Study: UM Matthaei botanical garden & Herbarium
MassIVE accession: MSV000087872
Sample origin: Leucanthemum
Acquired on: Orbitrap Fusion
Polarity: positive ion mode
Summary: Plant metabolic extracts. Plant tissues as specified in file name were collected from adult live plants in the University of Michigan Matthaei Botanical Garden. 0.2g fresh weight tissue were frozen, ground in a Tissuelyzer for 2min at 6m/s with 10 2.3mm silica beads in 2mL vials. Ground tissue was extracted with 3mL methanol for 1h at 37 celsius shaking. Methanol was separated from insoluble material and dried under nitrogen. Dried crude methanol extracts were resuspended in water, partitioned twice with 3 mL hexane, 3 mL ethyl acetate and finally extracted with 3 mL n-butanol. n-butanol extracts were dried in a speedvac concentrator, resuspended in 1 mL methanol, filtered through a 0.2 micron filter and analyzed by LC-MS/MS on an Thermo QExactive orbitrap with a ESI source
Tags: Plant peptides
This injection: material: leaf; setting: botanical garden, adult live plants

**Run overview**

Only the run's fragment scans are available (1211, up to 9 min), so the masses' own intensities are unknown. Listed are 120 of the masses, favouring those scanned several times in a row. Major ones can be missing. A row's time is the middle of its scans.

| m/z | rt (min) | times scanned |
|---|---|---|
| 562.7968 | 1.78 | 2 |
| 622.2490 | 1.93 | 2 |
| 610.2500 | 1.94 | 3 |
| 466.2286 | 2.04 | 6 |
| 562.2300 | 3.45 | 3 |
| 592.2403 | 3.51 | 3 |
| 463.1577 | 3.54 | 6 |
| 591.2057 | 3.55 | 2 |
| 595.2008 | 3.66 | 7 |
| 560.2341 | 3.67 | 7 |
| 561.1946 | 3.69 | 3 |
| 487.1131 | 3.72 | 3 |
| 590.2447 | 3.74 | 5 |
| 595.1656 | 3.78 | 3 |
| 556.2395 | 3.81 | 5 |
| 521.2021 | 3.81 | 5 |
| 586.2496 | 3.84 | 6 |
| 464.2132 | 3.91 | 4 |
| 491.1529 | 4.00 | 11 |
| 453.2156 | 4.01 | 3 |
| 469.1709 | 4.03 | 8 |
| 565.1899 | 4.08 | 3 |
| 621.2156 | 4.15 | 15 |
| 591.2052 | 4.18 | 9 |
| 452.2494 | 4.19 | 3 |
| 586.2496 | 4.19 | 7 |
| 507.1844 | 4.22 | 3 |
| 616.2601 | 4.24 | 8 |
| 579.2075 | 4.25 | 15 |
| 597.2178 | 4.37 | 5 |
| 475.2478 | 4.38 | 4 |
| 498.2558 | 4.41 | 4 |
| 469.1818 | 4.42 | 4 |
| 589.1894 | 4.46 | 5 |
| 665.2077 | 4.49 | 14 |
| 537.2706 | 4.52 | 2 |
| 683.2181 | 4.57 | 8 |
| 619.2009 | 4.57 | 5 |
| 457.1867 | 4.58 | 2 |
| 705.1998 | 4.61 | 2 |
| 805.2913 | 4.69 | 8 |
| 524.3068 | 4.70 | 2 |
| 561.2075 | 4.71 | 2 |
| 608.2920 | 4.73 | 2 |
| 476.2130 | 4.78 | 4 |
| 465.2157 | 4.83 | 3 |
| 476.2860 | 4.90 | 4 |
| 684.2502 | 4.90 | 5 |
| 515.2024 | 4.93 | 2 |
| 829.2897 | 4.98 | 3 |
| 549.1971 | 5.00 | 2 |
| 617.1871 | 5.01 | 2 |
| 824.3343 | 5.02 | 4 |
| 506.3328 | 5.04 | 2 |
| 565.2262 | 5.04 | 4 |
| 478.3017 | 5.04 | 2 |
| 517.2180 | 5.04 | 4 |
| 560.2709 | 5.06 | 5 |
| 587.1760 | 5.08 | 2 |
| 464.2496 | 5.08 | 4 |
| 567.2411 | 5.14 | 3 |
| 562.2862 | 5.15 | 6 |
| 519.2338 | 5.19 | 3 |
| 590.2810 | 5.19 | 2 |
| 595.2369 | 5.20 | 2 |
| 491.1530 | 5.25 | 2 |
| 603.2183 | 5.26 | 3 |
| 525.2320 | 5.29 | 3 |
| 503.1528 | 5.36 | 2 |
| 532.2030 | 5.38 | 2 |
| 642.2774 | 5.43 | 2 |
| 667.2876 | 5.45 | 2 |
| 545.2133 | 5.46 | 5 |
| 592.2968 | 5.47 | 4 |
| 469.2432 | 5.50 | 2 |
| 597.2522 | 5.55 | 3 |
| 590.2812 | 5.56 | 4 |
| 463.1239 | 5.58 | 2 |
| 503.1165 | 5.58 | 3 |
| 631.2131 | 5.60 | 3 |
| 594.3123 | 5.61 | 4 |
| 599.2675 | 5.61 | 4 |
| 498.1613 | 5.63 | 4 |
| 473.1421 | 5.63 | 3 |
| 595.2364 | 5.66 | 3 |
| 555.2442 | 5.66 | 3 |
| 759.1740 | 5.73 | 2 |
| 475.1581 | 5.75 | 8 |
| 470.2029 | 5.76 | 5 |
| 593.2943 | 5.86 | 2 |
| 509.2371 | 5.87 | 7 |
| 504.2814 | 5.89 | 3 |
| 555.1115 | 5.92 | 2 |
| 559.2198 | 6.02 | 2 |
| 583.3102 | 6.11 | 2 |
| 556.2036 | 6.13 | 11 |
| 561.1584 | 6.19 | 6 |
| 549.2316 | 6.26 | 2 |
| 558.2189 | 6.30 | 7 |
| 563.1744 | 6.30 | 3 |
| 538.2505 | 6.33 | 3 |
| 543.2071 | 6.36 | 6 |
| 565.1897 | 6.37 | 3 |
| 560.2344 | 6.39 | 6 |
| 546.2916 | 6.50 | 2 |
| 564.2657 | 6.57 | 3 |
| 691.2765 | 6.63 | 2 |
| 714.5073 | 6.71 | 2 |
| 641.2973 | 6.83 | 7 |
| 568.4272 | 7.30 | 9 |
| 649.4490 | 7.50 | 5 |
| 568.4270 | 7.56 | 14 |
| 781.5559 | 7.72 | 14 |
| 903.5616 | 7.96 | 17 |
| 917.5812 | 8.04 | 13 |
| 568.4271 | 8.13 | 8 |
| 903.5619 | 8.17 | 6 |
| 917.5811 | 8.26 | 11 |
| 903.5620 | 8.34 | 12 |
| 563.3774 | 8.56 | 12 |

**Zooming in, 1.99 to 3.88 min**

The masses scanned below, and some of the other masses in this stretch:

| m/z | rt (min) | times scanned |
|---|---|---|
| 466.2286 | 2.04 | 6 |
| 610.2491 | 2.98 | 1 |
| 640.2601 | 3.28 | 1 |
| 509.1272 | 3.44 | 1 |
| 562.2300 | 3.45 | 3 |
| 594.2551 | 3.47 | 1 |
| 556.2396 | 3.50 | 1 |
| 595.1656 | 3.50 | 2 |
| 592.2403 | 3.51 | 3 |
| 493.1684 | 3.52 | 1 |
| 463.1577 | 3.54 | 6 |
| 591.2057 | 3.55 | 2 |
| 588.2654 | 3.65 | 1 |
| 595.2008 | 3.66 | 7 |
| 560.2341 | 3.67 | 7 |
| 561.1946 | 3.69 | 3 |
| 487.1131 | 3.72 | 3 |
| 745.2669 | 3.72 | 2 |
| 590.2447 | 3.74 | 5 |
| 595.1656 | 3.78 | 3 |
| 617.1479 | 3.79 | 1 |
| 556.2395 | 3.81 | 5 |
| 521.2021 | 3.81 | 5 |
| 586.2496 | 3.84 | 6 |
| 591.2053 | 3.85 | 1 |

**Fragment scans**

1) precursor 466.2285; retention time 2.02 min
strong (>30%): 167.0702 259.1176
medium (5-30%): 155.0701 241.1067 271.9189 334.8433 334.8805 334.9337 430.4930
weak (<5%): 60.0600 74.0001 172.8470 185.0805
Ion formula probably C20H36NO11+. (p = 0.61).
Annotated peaks: 259.1176 C12H19O6+; 241.1067 C12H17O5+; 185.0805 C9H13O4+; 167.0702 C9H11O3+; 155.0701 C8H11O3+

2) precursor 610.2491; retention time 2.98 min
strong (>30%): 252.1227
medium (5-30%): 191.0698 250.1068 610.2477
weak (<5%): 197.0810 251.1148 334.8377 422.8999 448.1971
Candidate ion formulas, none certain: C29H40NO13+ 0.56. The first would be C29H36O13 as [M+NH4]+. Under C29H40NO13+: peaks explained: 252.1227 C13H18NO4+, 250.1068 C13H16NO4+, 191.0698 C11H11O3+. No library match.

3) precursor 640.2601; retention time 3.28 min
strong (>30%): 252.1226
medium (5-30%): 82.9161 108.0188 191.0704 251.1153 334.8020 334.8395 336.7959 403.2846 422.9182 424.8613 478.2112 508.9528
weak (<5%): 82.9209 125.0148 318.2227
Low-mass fragments fit 108.0188 C4H2N3O+. Candidate ion formulas, none certain: C30H42NO14+ 0.28. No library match.

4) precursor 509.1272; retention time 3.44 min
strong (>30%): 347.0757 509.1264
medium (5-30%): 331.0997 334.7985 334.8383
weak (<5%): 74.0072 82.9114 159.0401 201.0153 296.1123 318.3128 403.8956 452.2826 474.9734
Ion formula probably C21H26NaO13+. (p = 0.64).
Annotated peaks: 509.1264 C21H26NaO13+ precursor; 331.0997 C12H20NaO9+; 201.0153 C9H6NaO4+

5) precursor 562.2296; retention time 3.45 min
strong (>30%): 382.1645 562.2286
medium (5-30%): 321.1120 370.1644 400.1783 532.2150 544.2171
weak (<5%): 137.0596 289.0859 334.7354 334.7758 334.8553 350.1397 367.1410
Ion C28H36NO11+, likely [M+H]+ of C28H35NO11; structure open. (p = 0.89).
Annotated peaks: 562.2286 C28H36NO11+ precursor; 544.2171 C28H34NO10+ (loss of H2O); 382.1645 C22H24NO5+; 370.1644 C21H24NO5+; 350.1397 C21H20NO4+; 321.1120 C20H17O4+

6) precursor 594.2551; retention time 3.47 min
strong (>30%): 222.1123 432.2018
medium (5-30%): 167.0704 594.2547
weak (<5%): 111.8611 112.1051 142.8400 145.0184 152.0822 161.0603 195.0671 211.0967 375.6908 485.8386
Ion formula probably C29H40NO12+. This ion alone may not settle the call. (p = 0.67).
Annotated peaks: 594.2547 C29H40NO12+ precursor; 432.2018 C23H30NO7+; 222.1123 C12H16NO3+; 211.0967 C11H15O4+; 167.0704 C9H11O3+

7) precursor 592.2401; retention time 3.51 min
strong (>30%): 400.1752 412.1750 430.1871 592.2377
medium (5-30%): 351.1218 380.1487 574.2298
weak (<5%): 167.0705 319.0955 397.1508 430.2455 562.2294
Ion C29H38NO12+, likely [M+H]+ of C29H37NO12; structure open. (p = 0.77).
Annotated peaks: 592.2377 C29H38NO12+ precursor; 574.2298 C29H36NO11+ (loss of H2O); 562.2294 C28H36NO11+ (loss of CH2O); 430.1871 C23H28NO7+; 412.1750 C23H26NO6+; 400.1752 C22H26NO6+; 380.1487 C22H22NO5+; 351.1218 C21H19O5+

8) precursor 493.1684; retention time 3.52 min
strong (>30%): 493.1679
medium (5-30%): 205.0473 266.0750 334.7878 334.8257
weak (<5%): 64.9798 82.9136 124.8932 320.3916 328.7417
Ion C22H30NaO11+, likely [M+Na]+ of C22H30O11; structure open. A better scan would help confirm this. (p = 0.88).
Candidates for C22H30O11 [M+Na]+, with the chance of each: COc1cc(C(O)C(CO)Oc2c(OC)cc(C(O)C(O)CO)cc2OC)cc(OC)c1O (in silico), p=0.12; COc1cc(C(O)C(CO)Oc2c(OC)cc(CC(O)CO)c(O)c2OC)cc(OC)c1O (in silico), p=0.03; not listed, p=0.85
Annotated peaks: 493.1679 C22H30NaO11+ precursor; 266.0750 C11H15NaO6+•; 205.0473 C9H10NaO4+

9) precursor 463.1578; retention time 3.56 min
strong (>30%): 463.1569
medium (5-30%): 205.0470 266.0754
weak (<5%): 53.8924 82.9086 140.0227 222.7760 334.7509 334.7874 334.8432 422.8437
Tentatively COc1cc(C(O)C(CO)Oc2c(OC)cc(C(O)C(O)CO)cc2OC)ccc1O (C21H28O10, [M+Na]+). A better scan would help confirm this. (p = 0.55).
Candidates for C21H28O10 [M+Na]+, with the chance of each: COc1cc(C(O)C(CO)Oc2c(OC)cc(C(O)C(O)CO)cc2OC)ccc1O, p=0.55; not listed, p=0.45
Annotated peaks: 463.1569 C21H28NaO10+ precursor; 266.0754 C11H15NaO6+•; 205.0470 C9H10NaO4+

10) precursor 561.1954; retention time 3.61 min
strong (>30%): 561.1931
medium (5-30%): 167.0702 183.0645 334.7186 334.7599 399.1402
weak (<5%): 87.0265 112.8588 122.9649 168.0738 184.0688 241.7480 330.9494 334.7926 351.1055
Ion formula probably C26H34NaO12+.

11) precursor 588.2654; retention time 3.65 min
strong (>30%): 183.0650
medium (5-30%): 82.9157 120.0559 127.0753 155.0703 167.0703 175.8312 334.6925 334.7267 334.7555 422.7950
Ion formula probably C27H42NO13+. (p = 0.68).
Annotated peaks: 183.0650 C9H11O4+; 167.0703 C9H11O3+; 155.0703 C8H11O3+; 127.0753 C7H11O2+

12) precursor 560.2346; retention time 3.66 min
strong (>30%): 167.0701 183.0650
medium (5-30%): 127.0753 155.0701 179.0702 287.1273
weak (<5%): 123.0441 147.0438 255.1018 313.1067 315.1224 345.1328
Ion C25H38NO13+, likely [M+NH4]+ of C25H34O13; structure open. (p = 0.99).
Annotated peaks: 287.1273 C17H19O4+; 183.0650 C9H11O4+; 179.0702 C10H11O3+; 167.0701 C9H11O3+; 155.0701 C8H11O3+; 127.0753 C7H11O2+

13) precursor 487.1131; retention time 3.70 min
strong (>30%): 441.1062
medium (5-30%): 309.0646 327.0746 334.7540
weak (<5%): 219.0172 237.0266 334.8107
Reads as metal adduct ion. (p = 0.55)

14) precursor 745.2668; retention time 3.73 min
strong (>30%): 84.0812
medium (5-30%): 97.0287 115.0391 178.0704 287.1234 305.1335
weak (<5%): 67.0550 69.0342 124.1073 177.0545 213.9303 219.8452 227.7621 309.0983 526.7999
Ion formula probably C32H45N2O18+. This ion alone may not settle the call. (p = 0.53).
Annotated peaks: 309.0983 C15H17O7+; 287.1234 C12H19N2O6+; 178.0704 C6H12NO5+; 177.0545 C10H9O3+; 115.0391 C5H7O3+; 97.0287 C5H5O2+; 84.0812 C5H10N+

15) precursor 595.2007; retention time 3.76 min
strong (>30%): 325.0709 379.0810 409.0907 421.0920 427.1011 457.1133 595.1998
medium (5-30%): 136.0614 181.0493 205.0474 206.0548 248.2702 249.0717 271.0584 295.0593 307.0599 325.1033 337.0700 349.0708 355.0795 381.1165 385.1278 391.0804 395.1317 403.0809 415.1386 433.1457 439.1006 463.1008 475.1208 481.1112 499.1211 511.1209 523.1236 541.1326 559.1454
Ion formula C28H35O14+; adduct and structure open. A better scan would help confirm this. Much of the strong signal is not assigned to this ion.

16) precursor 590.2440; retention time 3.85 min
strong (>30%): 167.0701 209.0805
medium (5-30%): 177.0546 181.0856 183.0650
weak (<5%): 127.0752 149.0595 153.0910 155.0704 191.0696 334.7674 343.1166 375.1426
Ion C26H40NO14+, likely [M+NH4]+ of C26H36O14; structure open. (p = 0.95).
Candidates for C26H36O14 [M+NH4]+, with the chance of each: COC(=O)C1=C(C)C(O)CC1C(CO)C(=O)OC1C2C=COC(OC3OC(CO)C(O)C(O)C3O)C2C2(C)OC12, p=0.11; COc1cc(C(OC2OC(CO)C(O)C(O)C2O)C(CO)Oc2c(OC)cc(CO)cc2OC)cc(OC)c1O (in silico), p=0.06; COc1cc(C(O)C(CO)Oc2c(OC)cc(COC3OC(CO)C(O)C(O)C3O)cc2OC)cc(OC)c1O (in silico), p=0.03; not listed, p=0.80
Annotated peaks: 209.0805 C11H13O4+; 191.0696 C11H11O3+; 183.0650 C9H11O4+; 181.0856 C10H13O3+; 177.0546 C10H9O3+; 167.0701 C9H11O3+; 155.0704 C8H11O3+

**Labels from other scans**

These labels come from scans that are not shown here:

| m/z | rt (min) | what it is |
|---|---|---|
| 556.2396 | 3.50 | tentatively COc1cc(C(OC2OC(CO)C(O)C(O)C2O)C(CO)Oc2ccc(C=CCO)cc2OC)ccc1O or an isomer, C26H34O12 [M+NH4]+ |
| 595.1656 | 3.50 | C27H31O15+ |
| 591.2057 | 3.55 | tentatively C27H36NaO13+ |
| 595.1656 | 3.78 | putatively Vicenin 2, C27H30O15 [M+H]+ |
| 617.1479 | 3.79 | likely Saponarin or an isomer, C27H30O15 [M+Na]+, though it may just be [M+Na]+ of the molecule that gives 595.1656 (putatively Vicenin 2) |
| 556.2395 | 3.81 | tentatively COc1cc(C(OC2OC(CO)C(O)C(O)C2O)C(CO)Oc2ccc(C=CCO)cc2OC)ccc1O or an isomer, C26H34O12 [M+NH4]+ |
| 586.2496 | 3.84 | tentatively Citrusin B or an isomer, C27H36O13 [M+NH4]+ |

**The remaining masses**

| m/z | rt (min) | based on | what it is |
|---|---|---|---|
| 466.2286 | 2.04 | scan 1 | tentatively C20H36NO11+ |
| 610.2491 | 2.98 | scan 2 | not assigned |
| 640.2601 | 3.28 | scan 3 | not assigned |
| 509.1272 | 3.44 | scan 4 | tentatively C21H26NaO13+ |
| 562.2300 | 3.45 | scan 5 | probably C28H35NO11 [M+H]+ |
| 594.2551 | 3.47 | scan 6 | tentatively C29H40NO12+ |
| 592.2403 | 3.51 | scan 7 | probably C29H37NO12 [M+H]+ |
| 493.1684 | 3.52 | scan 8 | probably C22H30O11 [M+Na]+ |
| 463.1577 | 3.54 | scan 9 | tentatively COc1cc(C(O)C(CO)Oc2c(OC)cc(C(O)C(O)CO)cc2OC)ccc1O, C21H28O10 [M+Na]+ |
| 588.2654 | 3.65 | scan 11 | tentatively C27H42NO13+ |
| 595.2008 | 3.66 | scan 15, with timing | probably C28H35O14+ (the spectrum may be mixed), though it may just be [M+Na]+ of the molecule that gives 590.2447 (C26H36O14) |
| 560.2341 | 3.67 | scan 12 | probably C25H34O13 [M+NH4]+ |
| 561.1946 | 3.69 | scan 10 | tentatively C26H34NaO12+ |
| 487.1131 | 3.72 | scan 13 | probably a metal adduct ion |
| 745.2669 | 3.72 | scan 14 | tentatively C32H45N2O18+ |
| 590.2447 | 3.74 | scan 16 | probably C26H36O14 [M+NH4]+ |
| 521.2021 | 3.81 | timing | probably [M+H-H2O]+ of the molecule that gives 556.2395 (C26H34O12) |
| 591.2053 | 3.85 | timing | probably [M+Na]+ of the molecule that gives 586.2496 (tentatively Citrusin B or an isomer) |

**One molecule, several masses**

- At 3.81 min, 2 masses probably come from one molecule, tentatively COc1cc(C(OC2OC(CO)C(O)C(O)C2O)C(CO)Oc2ccc(C=CCO)cc2OC)ccc1O or an isomer (C26H34O12): 556.2395 [M+NH4]+ and 521.2021 [M+H-H2O]+.
- At 3.84 min, 2 masses probably come from one molecule, tentatively Citrusin B or an isomer (C27H36O13): 586.2496 [M+NH4]+ and 591.2053 [M+Na]+.